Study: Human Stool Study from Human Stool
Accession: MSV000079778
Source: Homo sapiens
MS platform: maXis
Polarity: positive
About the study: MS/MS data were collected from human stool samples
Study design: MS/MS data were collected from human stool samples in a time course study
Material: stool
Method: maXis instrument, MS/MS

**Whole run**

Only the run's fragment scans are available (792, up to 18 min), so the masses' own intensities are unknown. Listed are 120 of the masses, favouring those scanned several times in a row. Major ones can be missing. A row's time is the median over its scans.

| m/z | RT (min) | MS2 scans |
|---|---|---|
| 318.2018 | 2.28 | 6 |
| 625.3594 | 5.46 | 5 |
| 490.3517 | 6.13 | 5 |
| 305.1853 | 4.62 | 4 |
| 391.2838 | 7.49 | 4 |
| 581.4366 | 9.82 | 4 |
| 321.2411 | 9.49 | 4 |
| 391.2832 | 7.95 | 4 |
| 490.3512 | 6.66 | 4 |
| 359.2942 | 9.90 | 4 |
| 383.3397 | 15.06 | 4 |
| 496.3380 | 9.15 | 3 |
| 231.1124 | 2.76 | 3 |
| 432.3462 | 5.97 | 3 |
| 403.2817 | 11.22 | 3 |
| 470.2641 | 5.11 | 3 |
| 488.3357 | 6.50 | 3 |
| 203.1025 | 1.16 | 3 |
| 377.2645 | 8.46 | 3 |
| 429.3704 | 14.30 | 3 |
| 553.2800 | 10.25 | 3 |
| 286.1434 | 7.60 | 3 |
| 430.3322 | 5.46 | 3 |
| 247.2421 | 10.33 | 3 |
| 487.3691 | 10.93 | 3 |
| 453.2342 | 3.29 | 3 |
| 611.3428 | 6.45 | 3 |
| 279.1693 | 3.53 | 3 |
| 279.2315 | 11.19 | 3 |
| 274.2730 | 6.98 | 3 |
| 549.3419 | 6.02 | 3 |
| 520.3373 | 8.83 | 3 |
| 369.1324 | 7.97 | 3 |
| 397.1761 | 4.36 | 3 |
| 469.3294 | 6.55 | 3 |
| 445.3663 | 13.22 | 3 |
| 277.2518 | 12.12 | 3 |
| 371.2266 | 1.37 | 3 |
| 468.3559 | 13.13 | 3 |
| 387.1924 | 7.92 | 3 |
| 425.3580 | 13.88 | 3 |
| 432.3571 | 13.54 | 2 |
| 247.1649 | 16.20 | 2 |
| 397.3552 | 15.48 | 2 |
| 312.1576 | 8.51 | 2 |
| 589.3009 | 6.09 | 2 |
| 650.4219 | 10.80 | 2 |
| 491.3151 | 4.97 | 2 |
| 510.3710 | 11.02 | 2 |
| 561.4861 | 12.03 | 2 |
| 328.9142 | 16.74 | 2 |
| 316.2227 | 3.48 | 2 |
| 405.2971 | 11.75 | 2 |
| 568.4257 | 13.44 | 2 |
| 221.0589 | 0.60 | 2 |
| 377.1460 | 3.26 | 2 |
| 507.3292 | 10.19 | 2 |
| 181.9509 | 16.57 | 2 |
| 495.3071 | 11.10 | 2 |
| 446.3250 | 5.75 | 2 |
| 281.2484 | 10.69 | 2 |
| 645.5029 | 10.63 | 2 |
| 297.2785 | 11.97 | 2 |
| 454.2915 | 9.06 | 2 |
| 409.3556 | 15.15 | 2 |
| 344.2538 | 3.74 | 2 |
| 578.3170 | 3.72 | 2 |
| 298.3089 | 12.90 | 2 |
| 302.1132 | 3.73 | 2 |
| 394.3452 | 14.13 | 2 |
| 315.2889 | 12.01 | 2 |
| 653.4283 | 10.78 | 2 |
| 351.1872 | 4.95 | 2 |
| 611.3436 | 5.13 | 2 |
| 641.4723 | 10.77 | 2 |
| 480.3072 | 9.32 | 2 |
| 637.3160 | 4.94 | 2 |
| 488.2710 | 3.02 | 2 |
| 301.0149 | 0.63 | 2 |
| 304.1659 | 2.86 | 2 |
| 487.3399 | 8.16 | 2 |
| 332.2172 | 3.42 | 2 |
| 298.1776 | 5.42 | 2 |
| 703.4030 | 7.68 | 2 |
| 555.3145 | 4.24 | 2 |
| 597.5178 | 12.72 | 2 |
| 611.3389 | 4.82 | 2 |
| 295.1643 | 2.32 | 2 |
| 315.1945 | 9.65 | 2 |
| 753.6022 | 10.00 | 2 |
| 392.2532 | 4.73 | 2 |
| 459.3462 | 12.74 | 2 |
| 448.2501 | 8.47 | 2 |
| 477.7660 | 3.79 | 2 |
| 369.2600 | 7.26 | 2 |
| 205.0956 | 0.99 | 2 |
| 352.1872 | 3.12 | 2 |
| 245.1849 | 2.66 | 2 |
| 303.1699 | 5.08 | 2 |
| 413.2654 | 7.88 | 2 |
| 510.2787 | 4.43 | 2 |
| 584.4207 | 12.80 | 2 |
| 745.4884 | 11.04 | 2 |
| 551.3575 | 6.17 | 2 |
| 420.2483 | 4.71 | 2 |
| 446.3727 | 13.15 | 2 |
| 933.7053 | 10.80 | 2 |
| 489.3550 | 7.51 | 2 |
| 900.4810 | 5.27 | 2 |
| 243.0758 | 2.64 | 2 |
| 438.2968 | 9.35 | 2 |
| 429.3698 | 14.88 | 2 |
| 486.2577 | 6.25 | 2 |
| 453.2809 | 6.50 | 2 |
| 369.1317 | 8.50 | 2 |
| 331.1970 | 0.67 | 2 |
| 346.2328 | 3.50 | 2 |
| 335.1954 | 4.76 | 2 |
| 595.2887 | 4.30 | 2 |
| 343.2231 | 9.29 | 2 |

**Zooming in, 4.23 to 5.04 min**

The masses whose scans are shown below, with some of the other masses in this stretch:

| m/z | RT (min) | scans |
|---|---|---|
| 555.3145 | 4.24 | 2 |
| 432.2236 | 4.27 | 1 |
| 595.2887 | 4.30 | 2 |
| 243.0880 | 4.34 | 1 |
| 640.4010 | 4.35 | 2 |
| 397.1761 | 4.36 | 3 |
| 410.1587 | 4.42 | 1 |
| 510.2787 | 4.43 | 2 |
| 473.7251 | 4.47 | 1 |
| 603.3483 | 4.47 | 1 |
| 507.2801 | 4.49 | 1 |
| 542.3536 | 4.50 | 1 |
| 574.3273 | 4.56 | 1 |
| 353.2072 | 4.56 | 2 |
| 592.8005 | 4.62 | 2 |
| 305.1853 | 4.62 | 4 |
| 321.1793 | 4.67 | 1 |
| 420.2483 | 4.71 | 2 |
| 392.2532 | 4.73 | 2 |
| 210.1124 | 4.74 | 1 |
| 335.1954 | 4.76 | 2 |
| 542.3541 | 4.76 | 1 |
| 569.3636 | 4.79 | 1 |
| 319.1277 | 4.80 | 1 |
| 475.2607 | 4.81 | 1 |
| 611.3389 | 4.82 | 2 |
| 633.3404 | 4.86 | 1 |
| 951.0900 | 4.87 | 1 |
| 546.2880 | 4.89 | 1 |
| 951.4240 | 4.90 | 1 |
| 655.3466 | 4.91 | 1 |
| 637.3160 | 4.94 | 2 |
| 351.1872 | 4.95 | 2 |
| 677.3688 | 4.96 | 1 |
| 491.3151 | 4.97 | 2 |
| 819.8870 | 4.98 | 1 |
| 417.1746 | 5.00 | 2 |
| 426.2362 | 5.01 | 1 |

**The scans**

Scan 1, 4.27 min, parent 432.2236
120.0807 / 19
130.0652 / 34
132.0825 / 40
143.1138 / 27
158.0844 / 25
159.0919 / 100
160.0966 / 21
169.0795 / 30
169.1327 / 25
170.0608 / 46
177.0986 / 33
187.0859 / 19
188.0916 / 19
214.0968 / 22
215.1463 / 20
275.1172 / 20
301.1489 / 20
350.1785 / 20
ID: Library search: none. No formula scored well. Small ions: 159.0919 C10H11N2+, 130.0652 C9H8N+, 120.0807 C8H10N+.

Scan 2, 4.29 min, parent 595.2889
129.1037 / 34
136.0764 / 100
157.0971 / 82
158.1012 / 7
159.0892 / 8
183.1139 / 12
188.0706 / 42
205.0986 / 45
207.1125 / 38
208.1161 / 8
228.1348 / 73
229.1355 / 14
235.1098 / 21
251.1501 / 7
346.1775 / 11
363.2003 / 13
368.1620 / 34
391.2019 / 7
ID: Ion C30H39N6O7+, likely [M+H]+ of C30H38N6O7; structure open. Confidence 0.97. Class: Polypeptides.
Peak assignments: 136.0764 C8H10NO+; 157.0971 C7H13N2O2+; 188.0706 C11H10NO2+; 207.1125 C11H15N2O2+; 228.1348 C10H18N3O3+; 235.1098 C15H13N3+•; 391.2019 C24H27N2O3+

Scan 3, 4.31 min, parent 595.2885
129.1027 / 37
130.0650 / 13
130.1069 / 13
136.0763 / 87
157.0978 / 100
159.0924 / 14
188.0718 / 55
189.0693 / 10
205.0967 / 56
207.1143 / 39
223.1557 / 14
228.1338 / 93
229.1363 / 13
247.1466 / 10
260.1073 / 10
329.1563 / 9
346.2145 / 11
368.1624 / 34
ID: Ion C30H39N6O7+, likely [M+H]+ of C30H38N6O7; structure open. Confidence 0.95. Class: Polypeptides.
Peak assignments: 129.1027 C6H13N2O+; 130.0650 C9H8N+; 136.0763 C8H10NO+; 157.0978 C7H13N2O2+; 159.0924 C10H11N2+; 189.0693 C15H9+; 205.0967 C11H13N2O2+; 223.1557 C11H19N4O+; 228.1338 C10H18N3O3+; 260.1073 C18H14NO+; 329.1563 C12H21N6O5+

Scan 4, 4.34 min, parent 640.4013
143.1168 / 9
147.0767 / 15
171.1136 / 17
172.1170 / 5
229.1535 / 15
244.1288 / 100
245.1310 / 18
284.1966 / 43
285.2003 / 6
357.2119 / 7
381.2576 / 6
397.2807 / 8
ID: Ion C30H54N7O8+, likely [M+H]+ of C30H53N7O8; structure open. Confidence 0.97.
Peak assignments: 147.0767 C5H11N2O3+; 171.1136 C8H15N2O2+; 244.1288 C10H18N3O4+; 284.1966 C14H26N3O3+

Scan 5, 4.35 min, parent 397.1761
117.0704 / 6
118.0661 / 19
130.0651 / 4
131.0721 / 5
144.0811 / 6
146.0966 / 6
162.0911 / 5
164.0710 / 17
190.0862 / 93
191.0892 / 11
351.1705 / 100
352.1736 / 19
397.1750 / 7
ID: Neutral formula C22H24N2O5 ([M+H]+); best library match Benazeprilat, SMILES O=C(O)CN1C(=O)C(NC(CCc2ccccc2)C(=O)O)CCc2ccccc21. Stereochemistry is not determined. Compound class: Carboxylic acids and derivatives.
Peak assignments: 117.0704 C9H9+; 118.0661 C8H8N+; 130.0651 C9H8N+; 144.0811 C10H10N+; 146.0966 C10H12N+; 162.0911 C10H12NO+; 164.0710 C9H10NO2+; 190.0862 C11H12NO2+; 351.1705 C21H23N2O3+ (CH2O2 lost); 397.1750 C22H25N2O5+ precursor

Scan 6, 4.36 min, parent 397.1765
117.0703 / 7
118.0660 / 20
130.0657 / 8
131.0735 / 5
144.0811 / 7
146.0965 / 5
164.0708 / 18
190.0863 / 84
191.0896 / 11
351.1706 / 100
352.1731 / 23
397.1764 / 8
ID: Formula C22H24N2O5, ion [M+H]+. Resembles Benazeprilat (O=C(O)CN1C(=O)C(NC(CCc2ccccc2)C(=O)O)CCc2ccccc21) but not peak for peak; possibly an isomer. Belongs to Organic acids and derivatives > Carboxylic acids and derivatives.
Peak assignments: 117.0703 C9H9+; 118.0660 C8H8N+; 130.0657 C9H8N+; 144.0811 C10H10N+; 146.0965 C10H12N+; 164.0708 C9H10NO2+; 190.0863 C11H12NO2+; 351.1706 C21H23N2O3+ (CH2O2 lost); 397.1764 C22H25N2O5+ precursor

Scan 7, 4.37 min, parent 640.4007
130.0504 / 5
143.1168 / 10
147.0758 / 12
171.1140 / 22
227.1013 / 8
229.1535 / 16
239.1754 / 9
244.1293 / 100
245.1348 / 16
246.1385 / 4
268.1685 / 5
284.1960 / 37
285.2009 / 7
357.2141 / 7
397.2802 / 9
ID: Ion C30H54N7O8+, likely [M+H]+ of C30H53N7O8; structure open. Confidence 0.97.
Peak assignments: 130.0504 C5H8NO3+; 147.0758 C5H11N2O3+; 239.1754 C13H23N2O2+; 284.1960 C14H26N3O3+; 357.2141 C16H29N4O5+

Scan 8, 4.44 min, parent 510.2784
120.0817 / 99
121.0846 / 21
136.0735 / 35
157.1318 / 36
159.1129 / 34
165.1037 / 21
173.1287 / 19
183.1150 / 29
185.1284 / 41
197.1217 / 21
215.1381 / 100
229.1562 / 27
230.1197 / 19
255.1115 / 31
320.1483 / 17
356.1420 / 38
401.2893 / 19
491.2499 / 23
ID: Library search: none. No formula scored well. Small ions: 159.1129 C7H15N2O2+, 120.0817 C8H10N+.

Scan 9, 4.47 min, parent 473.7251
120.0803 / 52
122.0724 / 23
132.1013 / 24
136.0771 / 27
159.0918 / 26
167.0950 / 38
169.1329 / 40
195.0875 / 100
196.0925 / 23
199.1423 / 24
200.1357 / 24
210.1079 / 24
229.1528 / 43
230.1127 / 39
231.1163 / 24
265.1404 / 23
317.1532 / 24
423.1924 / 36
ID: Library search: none. No formula scored well. Small ions: 159.0918 C10H11N2+, 120.0803 C8H10N+.

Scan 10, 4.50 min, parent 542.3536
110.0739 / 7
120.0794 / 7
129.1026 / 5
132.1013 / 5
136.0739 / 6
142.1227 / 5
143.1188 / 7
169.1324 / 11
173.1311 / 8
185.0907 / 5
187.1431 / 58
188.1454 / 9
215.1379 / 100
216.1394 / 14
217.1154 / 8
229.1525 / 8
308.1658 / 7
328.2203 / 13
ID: Best ion formula, uncertain: C26H48N5O7+. Confidence 0.66.
Peak assignments: 129.1026 C6H13N2O+; 132.1013 C6H14NO2+; 142.1227 C8H16NO+; 143.1188 C7H15N2O+; 328.2203 C11H30N5O6+

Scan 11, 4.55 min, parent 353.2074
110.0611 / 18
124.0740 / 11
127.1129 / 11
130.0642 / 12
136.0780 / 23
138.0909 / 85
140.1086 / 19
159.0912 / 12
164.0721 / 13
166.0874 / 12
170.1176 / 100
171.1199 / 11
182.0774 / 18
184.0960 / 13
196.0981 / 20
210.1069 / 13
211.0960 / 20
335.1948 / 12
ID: Best ion formula, uncertain: C18H29N2O5+. This scan alone may not settle the call. Confidence 0.76.
Peak assignments: 130.0642 C9H8N+; 138.0909 C8H12NO+; 159.0912 C10H11N2+ (C8H18O5 lost); 170.1176 C9H16NO2+ (C9H13NO3 lost); 184.0960 C9H14NO3+ (C9H15NO2 lost); 211.0960 C11H15O4+ (C7H14N2O lost); 335.1948 C18H27N2O4+ (H2O lost)

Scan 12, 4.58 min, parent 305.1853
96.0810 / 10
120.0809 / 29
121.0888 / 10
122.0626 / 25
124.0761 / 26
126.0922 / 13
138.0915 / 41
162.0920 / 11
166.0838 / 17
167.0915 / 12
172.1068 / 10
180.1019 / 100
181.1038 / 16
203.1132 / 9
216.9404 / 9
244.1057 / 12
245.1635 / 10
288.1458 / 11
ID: Ion C17H25N2O3+, likely [M+H]+ of C17H24N2O3; structure open. Confidence 0.80.
Peak assignments: 96.0810 C6H10N+; 120.0809 C8H10N+ (C9H15NO3 lost); 124.0761 C7H10NO+ (C10H15NO2 lost); 126.0922 C7H12NO+ (C10H13NO2 lost); 138.0915 C8H12NO+ (C9H13NO2 lost); 162.0920 C10H12NO+ (C7H13NO2 lost); 180.1019 C10H14NO2+ (C7H11NO lost)

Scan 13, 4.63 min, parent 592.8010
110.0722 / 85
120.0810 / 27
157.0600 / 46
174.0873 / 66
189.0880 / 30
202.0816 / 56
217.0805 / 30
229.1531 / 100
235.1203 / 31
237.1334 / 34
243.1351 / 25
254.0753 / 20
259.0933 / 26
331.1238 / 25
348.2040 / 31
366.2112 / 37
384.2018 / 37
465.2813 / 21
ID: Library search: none. No formula scored well. Small ions: 157.0600 C6H9N2O3+, 120.0810 C8H10N+.

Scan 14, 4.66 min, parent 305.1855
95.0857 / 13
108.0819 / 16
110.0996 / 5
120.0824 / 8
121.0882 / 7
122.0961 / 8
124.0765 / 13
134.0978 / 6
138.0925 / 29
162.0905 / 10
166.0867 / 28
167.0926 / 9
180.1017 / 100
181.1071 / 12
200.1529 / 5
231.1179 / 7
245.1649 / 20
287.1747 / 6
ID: The ion is C17H25N2O3+. Confidence 0.98.
Peak assignments: 95.0857 C7H11+; 122.0961 C8H12N+ (C9H13NO3 lost); 124.0765 C7H10NO+ (C10H15NO2 lost); 162.0905 C10H12NO+ (C7H13NO2 lost); 166.0867 C9H12NO2+ (C8H13NO lost); 180.1017 C10H14NO2+ (C7H11NO lost); 245.1649 C15H21N2O+ (C2H4O2 lost); 287.1747 C17H23N2O2+ (H2O lost)

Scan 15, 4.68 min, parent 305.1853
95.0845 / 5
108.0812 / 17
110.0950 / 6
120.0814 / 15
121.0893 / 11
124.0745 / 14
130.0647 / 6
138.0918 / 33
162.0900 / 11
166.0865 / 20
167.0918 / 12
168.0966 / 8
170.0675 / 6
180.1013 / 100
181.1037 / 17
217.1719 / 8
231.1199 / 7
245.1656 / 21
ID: The ion is C17H25N2O3+. Confidence 0.98.
Peak assignments: 108.0812 C7H10N+ (C10H15NO3 lost); 120.0814 C8H10N+ (C9H15NO3 lost); 121.0893 C8H11N+•; 130.0647 C9H8N+ (C8H17NO3 lost); 138.0918 C8H12NO+ (C9H13NO2 lost); 166.0865 C9H12NO2+ (C8H13NO lost); 180.1013 C10H14NO2+ (C7H11NO lost); 245.1656 C15H21N2O+ (C2H4O2 lost)

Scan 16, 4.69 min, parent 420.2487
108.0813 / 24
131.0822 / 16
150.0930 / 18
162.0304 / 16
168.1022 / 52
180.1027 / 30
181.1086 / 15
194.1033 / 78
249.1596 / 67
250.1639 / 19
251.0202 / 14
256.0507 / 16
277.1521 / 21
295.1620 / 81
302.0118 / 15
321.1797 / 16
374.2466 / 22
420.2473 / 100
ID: Best ion formula, uncertain: C22H34N3O5+. This scan alone may not settle the call. Confidence 0.73.
Peak assignments: 108.0813 C7H10N+; 131.0822 C5H11N2O2+; 162.0304 C7H4N3O2+; 168.1022 C9H14NO2+; 180.1027 C10H14NO2+; 194.1033 C7H16NO5+; 249.1596 C14H21N2O2+ (C8H13NO3 lost); 321.1797 C17H25N2O4+ (C5H9NO lost); 420.2473 C22H34N3O5+ precursor

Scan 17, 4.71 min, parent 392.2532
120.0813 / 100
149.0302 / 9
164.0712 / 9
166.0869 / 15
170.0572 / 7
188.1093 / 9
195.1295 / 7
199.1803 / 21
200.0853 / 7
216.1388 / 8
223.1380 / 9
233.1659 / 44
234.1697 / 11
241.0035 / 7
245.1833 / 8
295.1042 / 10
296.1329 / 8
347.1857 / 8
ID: Ion C21H34N3O4+, likely [M+H]+ of C21H33N3O4; structure open. Confidence 0.78.
Peak assignments: 120.0813 C8H10N+; 164.0712 C9H10NO2+; 166.0869 C9H12NO2+; 199.1803 C11H23N2O+ (C10H11NO3 lost); 216.1388 C14H18NO+ (C7H16N2O3 lost); 233.1659 C14H21N2O+ (C7H13NO3 lost)
Possible structures for C21H33N3O4 [M+H]+ (probability): Phe-Leu-Leu, CC(C)CC(NC(=O)C(CC(C)C)NC(=O)C(N)Cc1ccccc1)C(=O)O, p=14%; Phe-Ile-Ile, CCC(C)C(NC(=O)C(NC(=O)C(N)Cc1ccccc1)C(C)CC)C(=O)O, p=14%; Phe-Leu-Ile, CCC(C)C(NC(=O)C(CC(C)C)NC(=O)C(N)Cc1ccccc1)C(=O)O, p=12%; Leu-Phe-Leu, CC(C)CC(N)C(=O)NC(Cc1ccccc1)C(=O)NC(CC(C)C)C(=O)O, p=7%; Ile-Phe-Leu, CCC(C)C(N)C(=O)NC(Cc1ccccc1)C(=O)NC(CC(C)C)C(=O)O, p=5%; none of these, p=48%

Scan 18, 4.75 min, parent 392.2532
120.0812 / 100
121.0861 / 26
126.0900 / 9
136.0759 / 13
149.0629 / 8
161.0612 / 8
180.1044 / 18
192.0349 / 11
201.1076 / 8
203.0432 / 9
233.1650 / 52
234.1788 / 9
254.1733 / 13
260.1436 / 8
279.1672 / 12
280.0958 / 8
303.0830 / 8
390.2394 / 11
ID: The ion is C21H34N3O4+. Confidence 0.95.
Peak assignments: 120.0812 C8H10N+; 136.0759 C8H10NO+; 233.1650 C14H21N2O+ (C7H13NO3 lost); 260.1436 C19H18N+
Possible structures for C21H33N3O4 [M+H]+ (probability): Ile-Phe-Leu, CCC(C)C(N)C(=O)NC(Cc1ccccc1)C(=O)NC(CC(C)C)C(=O)O, p=14%; Leu-Phe-Leu, CC(C)CC(N)C(=O)NC(Cc1ccccc1)C(=O)NC(CC(C)C)C(=O)O, p=7%; Phe-Leu-Ile, CCC(C)C(NC(=O)C(CC(C)C)NC(=O)C(N)Cc1ccccc1)C(=O)O, p=7%; Phe-Leu-Leu, CC(C)CC(NC(=O)C(CC(C)C)NC(=O)C(N)Cc1ccccc1)C(=O)O, p=7%; Ile-Phe-Ile, CCC(C)C(N)C(=O)NC(Cc1ccccc1)C(=O)NC(C(=O)O)C(C)CC, p=6%; none of these, p=59%

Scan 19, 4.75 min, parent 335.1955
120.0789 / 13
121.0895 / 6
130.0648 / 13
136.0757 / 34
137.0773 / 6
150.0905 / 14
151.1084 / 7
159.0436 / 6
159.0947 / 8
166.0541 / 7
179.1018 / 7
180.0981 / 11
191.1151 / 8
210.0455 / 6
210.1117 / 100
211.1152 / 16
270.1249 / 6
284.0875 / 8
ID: Best ion formula, uncertain: C18H27N2O4+. Confidence 0.57.
Peak assignments: 130.0648 C9H8N+; 136.0757 C8H10NO+ (C10H17NO3 lost); 150.0905 C9H12NO+ (C9H15NO3 lost); 151.1084 C5H15N2O3+ (C13H12O lost); 159.0436 C10H7O2+ (C8H20N2O2 lost); 179.1018 C6H15N2O4+ (C12H12 lost); 210.1117 C11H16NO3+ (C7H11NO lost)

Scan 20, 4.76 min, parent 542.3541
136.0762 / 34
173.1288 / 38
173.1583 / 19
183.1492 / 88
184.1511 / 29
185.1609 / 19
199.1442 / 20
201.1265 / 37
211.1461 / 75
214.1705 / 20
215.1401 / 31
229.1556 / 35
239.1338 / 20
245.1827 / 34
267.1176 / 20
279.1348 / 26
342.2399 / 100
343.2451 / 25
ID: Best ion formula, uncertain: C26H48N5O7+. Confidence 0.53.
Peak assignments: 136.0762 C8H10NO+; 173.1288 C8H17N2O2+; 183.1492 C10H19N2O+; 199.1442 C10H19N2O2+; 214.1705 C16H22+•; 215.1401 C10H19N2O3+; 229.1556 C11H21N2O3+; 239.1338 C7H19N4O5+; 279.1348 C14H19N2O4+; 342.2399 C17H32N3O4+

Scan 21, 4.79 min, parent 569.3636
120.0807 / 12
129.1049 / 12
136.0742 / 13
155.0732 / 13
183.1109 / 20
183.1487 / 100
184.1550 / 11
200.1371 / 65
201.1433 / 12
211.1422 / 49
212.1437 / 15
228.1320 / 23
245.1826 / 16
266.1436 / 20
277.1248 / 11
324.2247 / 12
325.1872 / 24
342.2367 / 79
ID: Best ion formula, uncertain: C27H49N6O7+. Confidence 0.80.
Peak assignments: 120.0807 C8H10N+; 136.0742 C6H8N4+•; 155.0732 C11H9N+•; 183.1109 C7H13N5O+•; 183.1487 C10H19N2O+; 211.1422 C9H17N5O+•; 228.1320 C8H16N6O2+•; 277.1248 C8H17N6O5+; 324.2247 C12H30N5O5+; 325.1872 C15H25N4O4+
Possible structures for C27H48N6O7 [M+H]+ (probability): CCC(C)C(NC(=O)C(C)NC(=O)C(NC(=O)C1CCCN1)C(C)CC)C(=O)NC(C(=O)NCC(=O)O)C(C)C, p=6%; CC(C)CC(NC(=O)C(CC(C)C)NC(=O)C1CCCN1C(=O)C(CCC(N)=O)NC(=O)C(N)C(C)C)C(=O)O (in silico), p=5%; CCCC(NC(=O)C(N)CCC(N)=O)C(=O)N1CCCC1C(=O)NC(C(=O)NC(CC(C)C)C(=O)O)C(C)CC (in silico), p=3%; none of these, p=86%

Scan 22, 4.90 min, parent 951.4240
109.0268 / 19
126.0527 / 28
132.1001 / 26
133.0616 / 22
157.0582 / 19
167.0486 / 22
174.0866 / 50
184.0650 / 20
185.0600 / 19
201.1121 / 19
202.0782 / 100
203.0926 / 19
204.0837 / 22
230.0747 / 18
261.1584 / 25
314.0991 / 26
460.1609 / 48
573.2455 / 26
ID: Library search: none. No formula scored well. Small ions: 174.0866 C6H12N3O3+.

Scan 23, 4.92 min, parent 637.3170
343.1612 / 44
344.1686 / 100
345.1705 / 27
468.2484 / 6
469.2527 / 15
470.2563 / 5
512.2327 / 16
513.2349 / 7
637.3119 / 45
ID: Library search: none. Candidate ion formulas, none certain: C28H49N2O14+, score 0.20.

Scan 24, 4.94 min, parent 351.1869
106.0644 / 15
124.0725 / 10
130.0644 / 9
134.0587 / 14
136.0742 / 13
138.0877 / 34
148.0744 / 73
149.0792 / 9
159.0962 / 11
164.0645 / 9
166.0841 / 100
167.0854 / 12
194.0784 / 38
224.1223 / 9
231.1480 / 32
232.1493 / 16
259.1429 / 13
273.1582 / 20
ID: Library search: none. No formula scored well. Small ions: 130.0644 C9H8N+, 106.0644 C7H8N+.

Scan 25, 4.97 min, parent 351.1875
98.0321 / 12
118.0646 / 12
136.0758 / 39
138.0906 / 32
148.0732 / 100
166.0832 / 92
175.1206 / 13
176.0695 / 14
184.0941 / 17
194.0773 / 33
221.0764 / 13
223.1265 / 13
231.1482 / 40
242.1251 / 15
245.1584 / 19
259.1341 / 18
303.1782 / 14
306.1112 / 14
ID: Best ion formula, uncertain: C16H28N2NaO5+. Confidence 0.50.
Peak assignments: 118.0646 C8H8N+; 136.0758 C8H10NO+; 138.0906 C8H12NO+; 148.0732 C7H11NNaO+; 166.0832 C7H13NNaO2+ (C9H15NO3 lost); 175.1206 C9H16N2Na+ (C7H12O5 lost); 184.0941 C7H15NNaO3+ (C9H13NO2 lost); 231.1482 C14H19N2O+; 259.1341 C16H19O3+

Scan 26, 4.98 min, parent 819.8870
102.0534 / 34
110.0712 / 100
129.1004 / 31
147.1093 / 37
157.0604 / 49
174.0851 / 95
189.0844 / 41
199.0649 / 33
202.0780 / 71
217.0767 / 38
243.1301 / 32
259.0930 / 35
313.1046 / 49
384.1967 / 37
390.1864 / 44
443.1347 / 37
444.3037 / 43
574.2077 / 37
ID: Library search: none. No formula scored well. Small ions: 157.0604 C6H9N2O3+, 110.0712 C5H8N3+.

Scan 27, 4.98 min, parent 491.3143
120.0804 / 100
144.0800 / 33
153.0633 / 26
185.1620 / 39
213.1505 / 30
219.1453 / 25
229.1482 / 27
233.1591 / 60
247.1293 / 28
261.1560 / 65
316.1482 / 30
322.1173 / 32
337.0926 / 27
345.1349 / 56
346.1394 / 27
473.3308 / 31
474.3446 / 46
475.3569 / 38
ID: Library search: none. No formula scored well. Small ions: 144.0800 C10H10N+, 120.0804 C8H10N+.

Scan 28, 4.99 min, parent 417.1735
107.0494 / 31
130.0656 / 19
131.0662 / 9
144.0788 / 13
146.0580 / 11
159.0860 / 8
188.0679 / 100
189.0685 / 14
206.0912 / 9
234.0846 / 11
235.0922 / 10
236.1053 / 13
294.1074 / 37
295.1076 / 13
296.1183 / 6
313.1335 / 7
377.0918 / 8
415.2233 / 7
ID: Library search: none. No formula scored well. Small ions: 130.0656 C9H8N+, 107.0494 C7H7O+.

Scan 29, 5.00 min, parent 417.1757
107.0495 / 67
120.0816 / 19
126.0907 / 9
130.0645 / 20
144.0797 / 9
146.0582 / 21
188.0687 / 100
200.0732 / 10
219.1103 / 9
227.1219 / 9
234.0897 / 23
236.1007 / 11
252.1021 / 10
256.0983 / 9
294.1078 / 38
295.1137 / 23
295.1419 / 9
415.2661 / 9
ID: Best ion formula, uncertain: C20H25N4O6+. Confidence 0.55.
Peak assignments: 107.0495 C7H7O+; 120.0816 C8H10N+; 126.0907 C7H12NO+; 130.0645 C9H8N+; 252.1021 C16H14NO2+ (C4H11N3O4 lost); 256.0983 C15H14NO3+ (C5H11N3O3 lost); 294.1078 C13H16N3O5+ (C7H9NO lost)

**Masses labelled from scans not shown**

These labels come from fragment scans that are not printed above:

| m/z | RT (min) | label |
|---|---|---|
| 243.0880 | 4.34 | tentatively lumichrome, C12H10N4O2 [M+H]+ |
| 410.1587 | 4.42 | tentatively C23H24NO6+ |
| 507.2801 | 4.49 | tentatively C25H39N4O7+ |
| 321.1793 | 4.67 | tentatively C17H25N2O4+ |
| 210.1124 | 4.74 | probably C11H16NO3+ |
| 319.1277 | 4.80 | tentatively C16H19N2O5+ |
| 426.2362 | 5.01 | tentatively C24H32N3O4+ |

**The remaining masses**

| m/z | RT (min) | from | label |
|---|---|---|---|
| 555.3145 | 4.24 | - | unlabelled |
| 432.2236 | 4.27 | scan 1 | unlabelled |
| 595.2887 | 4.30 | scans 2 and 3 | probably C30H38N6O7 [M+H]+ |
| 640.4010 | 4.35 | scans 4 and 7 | probably C30H53N7O8 [M+H]+ |
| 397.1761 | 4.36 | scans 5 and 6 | putatively Benazeprilat, C22H24N2O5 [M+H]+ |
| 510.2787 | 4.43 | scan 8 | unlabelled |
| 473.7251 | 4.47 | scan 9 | unlabelled |
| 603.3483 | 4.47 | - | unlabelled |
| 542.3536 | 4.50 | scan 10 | tentatively C26H48N5O7+ |
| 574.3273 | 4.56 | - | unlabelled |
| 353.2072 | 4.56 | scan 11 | tentatively C18H29N2O5+ |
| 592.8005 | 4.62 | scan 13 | unlabelled |
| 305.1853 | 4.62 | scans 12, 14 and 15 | probably C17H24N2O3 [M+H]+ |
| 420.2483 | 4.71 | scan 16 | tentatively C22H34N3O5+ |
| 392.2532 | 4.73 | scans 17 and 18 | probably C21H33N3O4 [M+H]+ |
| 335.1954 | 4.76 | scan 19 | tentatively C18H27N2O4+ |
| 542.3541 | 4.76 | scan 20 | tentatively C26H48N5O7+ |
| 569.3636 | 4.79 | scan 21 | tentatively C27H49N6O7+ |
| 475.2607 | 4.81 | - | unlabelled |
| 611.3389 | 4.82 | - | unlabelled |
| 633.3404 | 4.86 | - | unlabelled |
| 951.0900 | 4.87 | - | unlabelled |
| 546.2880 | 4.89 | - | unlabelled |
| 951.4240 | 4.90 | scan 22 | unlabelled |
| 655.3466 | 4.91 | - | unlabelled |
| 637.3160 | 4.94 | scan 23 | unlabelled |
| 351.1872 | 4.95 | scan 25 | tentatively C16H28N2NaO5+ |
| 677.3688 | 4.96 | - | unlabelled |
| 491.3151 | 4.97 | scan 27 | unlabelled |
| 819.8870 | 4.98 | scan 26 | unlabelled |
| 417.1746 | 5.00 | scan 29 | tentatively C20H25N4O6+ |